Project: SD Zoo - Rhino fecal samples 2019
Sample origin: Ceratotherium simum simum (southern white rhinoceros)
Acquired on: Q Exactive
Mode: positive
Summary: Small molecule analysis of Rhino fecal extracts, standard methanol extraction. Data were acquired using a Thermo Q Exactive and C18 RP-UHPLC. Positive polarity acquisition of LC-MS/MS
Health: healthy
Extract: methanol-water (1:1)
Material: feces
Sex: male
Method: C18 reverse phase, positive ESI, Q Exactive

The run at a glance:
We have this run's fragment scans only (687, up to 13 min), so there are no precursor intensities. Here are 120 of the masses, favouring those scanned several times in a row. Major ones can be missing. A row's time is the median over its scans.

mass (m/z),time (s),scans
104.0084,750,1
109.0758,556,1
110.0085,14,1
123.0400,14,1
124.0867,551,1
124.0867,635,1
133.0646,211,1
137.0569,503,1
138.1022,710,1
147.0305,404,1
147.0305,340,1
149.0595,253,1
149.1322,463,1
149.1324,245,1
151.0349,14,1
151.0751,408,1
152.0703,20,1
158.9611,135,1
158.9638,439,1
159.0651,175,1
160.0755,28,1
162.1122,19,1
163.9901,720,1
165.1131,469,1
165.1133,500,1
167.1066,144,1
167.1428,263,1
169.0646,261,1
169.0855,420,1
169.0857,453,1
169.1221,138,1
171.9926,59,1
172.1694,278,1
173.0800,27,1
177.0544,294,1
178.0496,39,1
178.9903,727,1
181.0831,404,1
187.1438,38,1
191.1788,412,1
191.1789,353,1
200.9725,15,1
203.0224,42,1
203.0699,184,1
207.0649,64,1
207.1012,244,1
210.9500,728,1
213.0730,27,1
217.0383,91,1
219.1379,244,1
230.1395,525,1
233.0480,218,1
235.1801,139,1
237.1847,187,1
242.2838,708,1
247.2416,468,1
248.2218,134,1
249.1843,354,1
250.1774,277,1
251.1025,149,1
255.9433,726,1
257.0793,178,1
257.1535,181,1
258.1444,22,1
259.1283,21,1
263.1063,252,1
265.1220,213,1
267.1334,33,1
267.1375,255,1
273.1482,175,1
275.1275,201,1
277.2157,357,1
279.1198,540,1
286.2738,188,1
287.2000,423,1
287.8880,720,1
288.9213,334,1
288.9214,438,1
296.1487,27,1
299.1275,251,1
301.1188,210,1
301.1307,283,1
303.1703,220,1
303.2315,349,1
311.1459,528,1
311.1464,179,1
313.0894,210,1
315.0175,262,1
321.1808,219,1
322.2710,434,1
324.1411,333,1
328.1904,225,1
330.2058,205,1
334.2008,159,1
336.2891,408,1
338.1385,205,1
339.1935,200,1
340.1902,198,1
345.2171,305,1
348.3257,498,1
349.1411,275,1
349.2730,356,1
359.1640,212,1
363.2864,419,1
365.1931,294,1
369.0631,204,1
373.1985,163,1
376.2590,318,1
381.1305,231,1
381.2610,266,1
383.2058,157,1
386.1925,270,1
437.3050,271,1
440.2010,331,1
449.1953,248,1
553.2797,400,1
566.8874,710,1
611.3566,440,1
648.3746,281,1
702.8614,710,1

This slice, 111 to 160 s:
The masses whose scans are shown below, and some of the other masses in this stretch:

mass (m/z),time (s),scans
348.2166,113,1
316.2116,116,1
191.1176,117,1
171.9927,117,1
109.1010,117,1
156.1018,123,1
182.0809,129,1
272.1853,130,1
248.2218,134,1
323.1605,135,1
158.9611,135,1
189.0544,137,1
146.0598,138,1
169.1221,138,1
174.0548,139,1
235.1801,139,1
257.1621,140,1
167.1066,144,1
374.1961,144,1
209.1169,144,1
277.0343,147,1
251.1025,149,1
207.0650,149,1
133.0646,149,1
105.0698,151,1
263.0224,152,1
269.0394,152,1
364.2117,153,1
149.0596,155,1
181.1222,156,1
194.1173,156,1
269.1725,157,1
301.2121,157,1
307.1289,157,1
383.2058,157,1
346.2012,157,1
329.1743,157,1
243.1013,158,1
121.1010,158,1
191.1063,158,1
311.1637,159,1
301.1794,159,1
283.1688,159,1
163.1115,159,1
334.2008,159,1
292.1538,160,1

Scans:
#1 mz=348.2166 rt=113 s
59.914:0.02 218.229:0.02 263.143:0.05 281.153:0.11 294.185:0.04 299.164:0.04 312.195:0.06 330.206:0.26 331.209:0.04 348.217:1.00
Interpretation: Likely formula C20H29NO4 ([M+H]+, ion C20H30NO4+). Confidence 0.89.
Peak formulas, by exact mass:
263.143 C19H19O+
281.153 C19H21O2+
294.185 C20H24NO+ (loss of 3 H2O)
299.164 C19H23O3+
312.195 C20H26NO2+ (loss of 2 H2O)
330.206 C20H28NO3+ (loss of H2O)
348.217 C20H30NO4+ precursor

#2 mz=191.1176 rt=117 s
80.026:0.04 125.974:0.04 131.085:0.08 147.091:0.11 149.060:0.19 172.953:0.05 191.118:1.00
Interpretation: Best ion formula, uncertain: C11H15N2O+.

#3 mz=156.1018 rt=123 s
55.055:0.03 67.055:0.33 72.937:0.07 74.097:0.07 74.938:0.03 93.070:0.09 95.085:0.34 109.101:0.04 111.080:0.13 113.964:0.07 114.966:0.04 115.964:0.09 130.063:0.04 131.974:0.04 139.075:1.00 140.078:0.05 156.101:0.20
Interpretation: The ion is C8H14NO2+. Confidence 0.99.
Peak formulas, by exact mass:
67.055 C5H7+ (loss of C3H7NO2)
74.097 C4H12N+ (loss of C4H2O2)
93.070 C7H9+ (loss of CH5NO2)
95.085 C7H11+ (loss of CH3NO2)
111.080 C7H11O+ (loss of CH3NO)
139.075 C8H11O2+ (loss of NH3)
156.101 C8H14NO2+ precursor

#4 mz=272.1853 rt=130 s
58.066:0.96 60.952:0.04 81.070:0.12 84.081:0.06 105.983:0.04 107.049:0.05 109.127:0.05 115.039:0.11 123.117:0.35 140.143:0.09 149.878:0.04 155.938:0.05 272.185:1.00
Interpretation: Likely formula C14H25NO4 ([M+H]+, ion C14H26NO4+). Confidence 0.97. Class: Fatty Acyls.
Ranked candidates for C14H25NO4 [M+H]+:
COC(=O)CCC(=O)OC1CC(C)(C)NC(C)(C)C1 25%
CC1(C)CC(OC(=O)CCCC(=O)O)CC(C)(C)N1 23%
CC(CC(=O)OC1CC(C)(C)NC(C)(C)C1)C(=O)O 4%
not listed 48%
Peak formulas, by exact mass:
58.066 C3H8N+
81.070 C6H9+
84.081 C5H10N+
107.049 C7H7O+
115.039 C5H7O3+
123.117 C9H15+
140.143 C9H18N+
272.185 C14H26NO4+ precursor

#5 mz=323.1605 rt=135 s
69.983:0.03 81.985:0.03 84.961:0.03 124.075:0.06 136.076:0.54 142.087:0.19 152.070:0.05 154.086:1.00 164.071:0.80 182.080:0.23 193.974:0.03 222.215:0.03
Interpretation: The ion is C16H23N2O5+. Confidence 0.95.
Peak formulas, by exact mass:
124.075 C7H10NO+
136.076 C8H10NO+
142.087 C7H12NO2+
152.070 C8H10NO2+
154.086 C8H12NO2+
164.071 C9H10NO2+
182.080 C9H12NO3+

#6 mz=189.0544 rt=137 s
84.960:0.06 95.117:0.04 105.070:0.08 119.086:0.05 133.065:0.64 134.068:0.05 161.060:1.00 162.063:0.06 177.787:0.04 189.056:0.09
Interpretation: The ion is C11H9O3+. Confidence 1.00.
Peak formulas, by exact mass:
105.070 C8H9+ (loss of C3O3)
133.065 C9H9O+ (loss of C2O2)
161.060 C10H9O2+ (loss of CO)
189.056 C11H9O3+ precursor

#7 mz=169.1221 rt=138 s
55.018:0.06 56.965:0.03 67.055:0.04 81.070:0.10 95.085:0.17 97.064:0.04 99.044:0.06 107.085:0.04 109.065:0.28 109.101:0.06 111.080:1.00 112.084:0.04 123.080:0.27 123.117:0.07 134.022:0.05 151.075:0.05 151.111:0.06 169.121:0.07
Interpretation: The ion is C10H17O2+. Confidence 1.00.
Peak formulas, by exact mass:
55.018 C3H3O+
81.070 C6H9+ (loss of C4H8O2)
95.085 C7H11+ (loss of C3H6O2)
97.064 C6H9O+ (loss of C4H8O)
99.044 C5H7O2+ (loss of C5H10)
107.085 C8H11+ (loss of C2H6O2)
109.065 C7H9O+ (loss of C3H8O)
109.101 C8H13+ (loss of C2H4O2)
111.080 C7H11O+ (loss of C3H6O)
123.080 C8H11O+ (loss of C2H6O)
123.117 C9H15+ (loss of CH2O2)
151.111 C10H15O+ (loss of H2O)
169.121 C10H17O2+ precursor

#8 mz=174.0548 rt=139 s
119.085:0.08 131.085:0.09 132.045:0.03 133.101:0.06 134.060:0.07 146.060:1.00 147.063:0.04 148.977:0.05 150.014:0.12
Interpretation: Best ion formula, uncertain: C10H8NO2+. This spectrum alone may not be enough to confirm it. Confidence 0.84.
Ranked candidates for C10H7NO2 [M+H]+:
2-quinolinecarboxylic acid, O=C(O)c1ccc2ccccc2n1 37%
not listed 63%
Peak formulas, by exact mass:
146.060 C9H8NO+ (loss of CO)

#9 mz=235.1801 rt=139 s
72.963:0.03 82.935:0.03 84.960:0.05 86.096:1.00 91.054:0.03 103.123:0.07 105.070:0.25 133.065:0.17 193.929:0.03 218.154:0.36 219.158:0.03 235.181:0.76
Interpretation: Likely formula C14H22N2O ([M+H]+, ion C14H23N2O+). Confidence 0.97.
Ranked candidates for C14H22N2O [M+H]+:
N-(5-aminopentyl)-3-phenylpropanamide, NCCCCCNC(=O)CCc1ccccc1 (in silico) 13%
N-(5-aminopentyl)-2-(4-methylphenyl)acetamide, Cc1ccc(CC(=O)NCCCCCN)cc1 4%
not listed 83%
Peak formulas, by exact mass:
86.096 C5H12N+
103.123 C5H15N2+
105.070 C8H9+
133.065 C9H9O+
218.154 C14H20NO+ (loss of NH3)
235.181 C14H23N2O+ precursor

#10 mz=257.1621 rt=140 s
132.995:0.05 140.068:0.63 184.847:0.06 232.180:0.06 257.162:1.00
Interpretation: Comes out with scan 9, and together they fit one molecule, C14H22N2O, as [M+H]+ there and [M+Na]+ here. The ion is then C14H22N2NaO+.

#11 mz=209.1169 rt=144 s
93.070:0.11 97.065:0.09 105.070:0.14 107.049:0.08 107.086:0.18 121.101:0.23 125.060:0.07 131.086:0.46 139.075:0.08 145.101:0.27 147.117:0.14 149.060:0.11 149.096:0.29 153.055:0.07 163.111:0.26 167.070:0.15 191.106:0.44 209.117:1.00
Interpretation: The ion is C12H17O3+. Confidence 1.00.
Peak formulas, by exact mass:
93.070 C7H9+
97.065 C6H9O+
105.070 C8H9+
107.049 C7H7O+
107.086 C8H11+
121.101 C9H13+ (loss of C3H4O3)
125.060 C7H9O2+ (loss of C5H8O)
131.086 C10H11+ (loss of C2H6O3)
139.075 C8H11O2+ (loss of C4H6O)
145.101 C11H13+ (loss of CH2O2 + H2O)
147.117 C11H15+ (loss of CH2O3)
149.060 C9H9O2+ (loss of C3H8O)
149.096 C10H13O+ (loss of C2H4O2)
153.055 C8H9O3+ (loss of C4H8)
163.111 C11H15O+ (loss of CH2O2)
167.070 C9H11O3+ (loss of C3H6)
191.106 C12H15O2+ (loss of H2O)
209.117 C12H17O3+ precursor

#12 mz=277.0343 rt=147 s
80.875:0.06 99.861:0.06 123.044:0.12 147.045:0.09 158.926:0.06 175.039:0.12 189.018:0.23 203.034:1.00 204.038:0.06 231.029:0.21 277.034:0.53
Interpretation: Best ion formula, uncertain: C13H9O7+. Confidence 0.87.
Peak formulas, by exact mass:
147.045 C9H7O2+
175.039 C10H7O3+
203.034 C11H7O4+ (loss of C2H2O3)
231.029 C12H7O5+ (loss of CH2O2)
277.034 C13H9O7+ precursor

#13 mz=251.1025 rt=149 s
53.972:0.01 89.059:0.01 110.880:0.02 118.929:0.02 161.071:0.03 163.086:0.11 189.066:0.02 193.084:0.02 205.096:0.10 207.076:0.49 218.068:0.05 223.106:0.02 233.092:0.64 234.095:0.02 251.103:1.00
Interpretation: The ion is C12H15N2O4+. Confidence 0.99.
Peak formulas, by exact mass:
161.071 C9H9N2O+ (loss of C3H6O3)
163.086 C9H11N2O+ (loss of C3H4O3)
205.096 C11H13N2O2+ (loss of CH2O2)
207.076 C10H11N2O3+ (loss of C2H4O)
233.092 C12H13N2O3+ (loss of H2O)
251.103 C12H15N2O4+ precursor

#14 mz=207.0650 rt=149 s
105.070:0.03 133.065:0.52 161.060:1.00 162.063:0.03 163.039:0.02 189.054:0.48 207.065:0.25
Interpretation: Likely formula C11H10O4 ([M+H]+, ion C11H11O4+). Confidence 0.87.
Peak formulas, by exact mass:
133.065 C9H9O+ (loss of C2H2O3)
161.060 C10H9O2+ (loss of CH2O2)
189.054 C11H9O3+ (loss of H2O)
207.065 C11H11O4+ precursor

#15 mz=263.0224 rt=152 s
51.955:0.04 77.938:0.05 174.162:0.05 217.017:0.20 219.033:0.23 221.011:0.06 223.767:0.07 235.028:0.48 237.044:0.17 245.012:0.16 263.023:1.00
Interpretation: Neutral losses: H2O to 245.012, CO to 235.028, CO2 to 219.033, CH2O2 to 217.017. Formula candidates: C10H7N4O3S+ 0.61. If right, neutral C10H6N4O3S, [M+H]+. Assuming C10H7N4O3S+: peaks explained: 235.028 C9H7N4O2S+, 219.033 C9H7N4OS+, 217.017 C9H5N4OS+.

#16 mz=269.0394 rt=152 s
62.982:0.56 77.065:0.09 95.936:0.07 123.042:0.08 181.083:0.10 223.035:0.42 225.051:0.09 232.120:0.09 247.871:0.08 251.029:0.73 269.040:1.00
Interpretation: Neutral losses: H2O to 251.029, CH2O2 to 223.035.

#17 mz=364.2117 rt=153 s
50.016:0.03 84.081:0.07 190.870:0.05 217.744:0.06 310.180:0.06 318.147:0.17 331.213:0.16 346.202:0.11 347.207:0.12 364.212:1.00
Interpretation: Best ion formula, uncertain: C20H30NO5+. Confidence 0.74.
Ranked candidates for C20H29NO5 [M+H]+:
C=C1C(=O)C23CC1CCC2C1(C)C2OOC3(O)C(O)C1C(C)(C)CC2N 8%
CC1(C)CCCC23COC(O)(C(O)C12)C12C(=O)C4(CN4)C(CCC31)C2O 3%
not listed 89%
Peak formulas, by exact mass:
50.016 C4H2+•
84.081 C5H10N+
310.180 C20H24NO2+ (loss of 3 H2O)
318.147 C18H22O5+•
346.202 C20H28NO4+ (loss of H2O)
364.212 C20H30NO5+ precursor

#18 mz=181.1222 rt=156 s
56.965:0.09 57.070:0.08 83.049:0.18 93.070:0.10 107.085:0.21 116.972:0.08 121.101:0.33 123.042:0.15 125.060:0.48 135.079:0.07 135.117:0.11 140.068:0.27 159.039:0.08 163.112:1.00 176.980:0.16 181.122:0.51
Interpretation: Likely formula C11H16O2 ([M+H]+, ion C11H17O2+). Confidence 0.86.
Ranked candidates for C11H16O2 [M+H]+:
Dihydroactinidiolide, CC1(C)CCCC2(C)OC(=O)C=C12 30%
4-(4-methylpent-3-enyl)-2,3-dihydropyran-6-one, CC(C)=CCCC1=CC(=O)OCC1 5%
not listed 65%
Peak formulas, by exact mass:
57.070 C4H9+
83.049 C5H7O+ (loss of C6H10O)
93.070 C7H9+ (loss of C4H8O2)
107.085 C8H11+ (loss of C3H6O2)
121.101 C9H13+ (loss of C2H4O2)
125.060 C7H9O2+ (loss of C4H8)
135.079 C9H11O+ (loss of C2H6O)
135.117 C10H15+ (loss of CH2O2)
163.112 C11H15O+ (loss of H2O)
181.122 C11H17O2+ precursor

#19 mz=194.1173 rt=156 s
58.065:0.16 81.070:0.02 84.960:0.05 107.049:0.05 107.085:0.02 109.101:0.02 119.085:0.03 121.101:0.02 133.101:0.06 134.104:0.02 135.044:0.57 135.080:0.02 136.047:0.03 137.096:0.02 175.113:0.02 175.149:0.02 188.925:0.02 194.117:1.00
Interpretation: The ion is C11H16NO2+. Confidence 1.00.
Peak formulas, by exact mass:
58.065 C3H8N+
107.049 C7H7O+ (loss of C4H9NO)
109.101 C8H13+ (loss of C3H3NO2)
119.085 C9H11+ (loss of C2H5NO2)
133.101 C10H13+ (loss of CH3NO2)
135.044 C8H7O2+ (loss of C3H9N)
194.117 C11H16NO2+ precursor

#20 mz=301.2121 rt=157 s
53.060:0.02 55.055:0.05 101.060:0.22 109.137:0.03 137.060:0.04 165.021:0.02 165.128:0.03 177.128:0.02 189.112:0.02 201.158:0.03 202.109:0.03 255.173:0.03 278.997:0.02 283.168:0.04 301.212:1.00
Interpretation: Best ion formula, uncertain: C15H29N2O4+. This ion alone may not settle the call. Confidence 0.65.
Peak formulas, by exact mass:
55.055 C4H7+
101.060 C5H9O2+
137.060 C8H9O2+
165.128 C11H17O+
177.128 C12H17O+
189.112 C9H17O4+
301.212 C15H29N2O4+ precursor

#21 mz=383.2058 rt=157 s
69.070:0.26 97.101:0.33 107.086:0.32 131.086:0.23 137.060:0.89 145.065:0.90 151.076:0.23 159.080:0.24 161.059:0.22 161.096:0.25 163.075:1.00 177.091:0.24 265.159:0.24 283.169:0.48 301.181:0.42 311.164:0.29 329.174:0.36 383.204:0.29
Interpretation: Best ion formula, uncertain: C20H31O7+. Confidence 0.57.
Peak formulas, by exact mass:
69.070 C5H9+
97.101 C7H13+
107.086 C8H11+
131.086 C10H11+
137.060 C8H9O2+
145.065 C10H9O+
151.076 C9H11O2+
159.080 C11H11O+
161.059 C10H9O2+
161.096 C11H13O+
163.075 C10H11O2+
177.091 C11H13O2+
265.159 C19H21O+
283.169 C19H23O2+
311.164 C20H23O3+
329.174 C20H25O4+ (loss of 3 H2O)
383.204 C20H31O7+ precursor

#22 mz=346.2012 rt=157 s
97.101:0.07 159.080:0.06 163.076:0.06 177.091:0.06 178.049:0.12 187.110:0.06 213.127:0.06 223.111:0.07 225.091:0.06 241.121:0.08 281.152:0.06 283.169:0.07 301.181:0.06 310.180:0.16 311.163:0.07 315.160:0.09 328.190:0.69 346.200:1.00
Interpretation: Best ion formula, uncertain: C20H28NO4+. Confidence 0.83.
Peak formulas, by exact mass:
97.101 C7H13+
159.080 C11H11O+
163.076 C10H11O2+
177.091 C11H13O2+
178.049 C9H8NO3+
213.127 C15H17O+
241.121 C16H17O2+
283.169 C19H23O2+ (loss of CH5NO2)
310.180 C20H24NO2+ (loss of 2 H2O)
328.190 C20H26NO3+ (loss of H2O)
346.200 C20H28NO4+ precursor

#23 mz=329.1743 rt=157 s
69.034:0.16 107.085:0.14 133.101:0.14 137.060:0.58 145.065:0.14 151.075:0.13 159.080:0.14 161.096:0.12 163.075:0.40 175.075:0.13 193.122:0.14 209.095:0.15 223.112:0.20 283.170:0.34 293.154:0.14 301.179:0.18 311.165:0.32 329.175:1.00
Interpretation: The ion is C20H25O4+. Confidence 1.00.
Peak formulas, by exact mass:
69.034 C4H5O+
107.085 C8H11+
133.101 C10H13+
137.060 C8H9O2+
145.065 C10H9O+
151.075 C9H11O2+
159.080 C11H11O+
161.096 C11H13O+
163.075 C10H11O2+
175.075 C11H11O2+
193.122 C12H17O2+
209.095 C15H13O+
223.112 C16H15O+
283.170 C19H23O2+ (loss of CH2O2)
293.154 C20H21O2+ (loss of 2 H2O)
301.179 C19H25O3+ (loss of CO)
329.175 C20H25O4+ precursor

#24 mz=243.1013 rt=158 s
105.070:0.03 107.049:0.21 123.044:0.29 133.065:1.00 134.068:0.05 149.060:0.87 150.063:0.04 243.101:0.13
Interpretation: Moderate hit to Equol, Oc1ccc(C2COc3cc(O)ccc3C2)cc1; C15H14O3 as [M+H]+. The formula is firmer than the structure. Compound class: Isoflavonoids.
Peak formulas, by exact mass:
105.070 C8H9+
107.049 C7H7O+
123.044 C7H7O2+
133.065 C9H9O+
149.060 C9H9O2+ (loss of C6H6O)
243.101 C15H15O3+ precursor

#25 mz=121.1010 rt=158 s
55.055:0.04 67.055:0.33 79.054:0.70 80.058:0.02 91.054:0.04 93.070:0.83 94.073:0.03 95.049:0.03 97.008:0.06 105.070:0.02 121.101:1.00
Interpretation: The ion is C9H13+. Confidence 1.00.
Peak formulas, by exact mass:
55.055 C4H7+ (loss of C5H6)
67.055 C5H7+ (loss of C4H6)
79.054 C6H7+ (loss of C3H6)
91.054 C7H7+ (loss of C2H6)
93.070 C7H9+ (loss of C2H4)
121.101 C9H13+ precursor

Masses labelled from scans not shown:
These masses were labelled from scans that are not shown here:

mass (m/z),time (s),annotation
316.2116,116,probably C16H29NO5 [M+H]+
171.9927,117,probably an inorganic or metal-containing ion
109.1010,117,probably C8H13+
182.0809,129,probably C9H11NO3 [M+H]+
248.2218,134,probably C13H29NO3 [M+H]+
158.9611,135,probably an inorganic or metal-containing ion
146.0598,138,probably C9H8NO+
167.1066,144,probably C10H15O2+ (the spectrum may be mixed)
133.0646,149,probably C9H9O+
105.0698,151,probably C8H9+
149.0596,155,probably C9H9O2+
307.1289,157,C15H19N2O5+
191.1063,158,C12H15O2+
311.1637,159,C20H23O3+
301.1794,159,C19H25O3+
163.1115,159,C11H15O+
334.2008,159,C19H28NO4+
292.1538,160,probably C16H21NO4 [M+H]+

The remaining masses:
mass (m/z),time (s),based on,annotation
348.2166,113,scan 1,probably C20H29NO4 [M+H]+
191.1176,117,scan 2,tentatively C11H15N2O+
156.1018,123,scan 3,C8H14NO2+
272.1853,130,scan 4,probably C14H25NO4 [M+H]+
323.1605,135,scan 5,C16H23N2O5+
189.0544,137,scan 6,C11H9O3+
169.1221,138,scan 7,C10H17O2+
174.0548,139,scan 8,tentatively C10H8NO2+
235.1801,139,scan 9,probably C14H22N2O [M+H]+
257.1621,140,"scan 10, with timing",probably [M+Na]+ of the molecule that gives 235.1801 (C14H22N2O)
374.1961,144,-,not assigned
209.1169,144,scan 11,C12H17O3+
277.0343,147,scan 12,tentatively C13H9O7+
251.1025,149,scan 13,C12H15N2O4+
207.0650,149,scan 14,probably C11H10O4 [M+H]+
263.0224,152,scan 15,not assigned
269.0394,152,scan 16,not assigned
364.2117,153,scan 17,tentatively C20H30NO5+
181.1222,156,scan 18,probably C11H16O2 [M+H]+
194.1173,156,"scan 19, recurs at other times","C11H16NO2+ (perhaps background, or a peak's tail)"
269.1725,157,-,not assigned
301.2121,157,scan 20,tentatively C15H29N2O4+
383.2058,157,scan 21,tentatively C20H31O7+
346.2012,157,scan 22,tentatively C20H28NO4+
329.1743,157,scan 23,C20H25O4+
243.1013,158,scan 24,"tentatively Equol or an isomer, C15H14O3 [M+H]+"
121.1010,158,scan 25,C9H13+
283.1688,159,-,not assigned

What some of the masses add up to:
- At 139 s, 2 masses probably come from one molecule, C14H22N2O: 235.1801 [M+H]+ and 257.1621 [M+Na]+.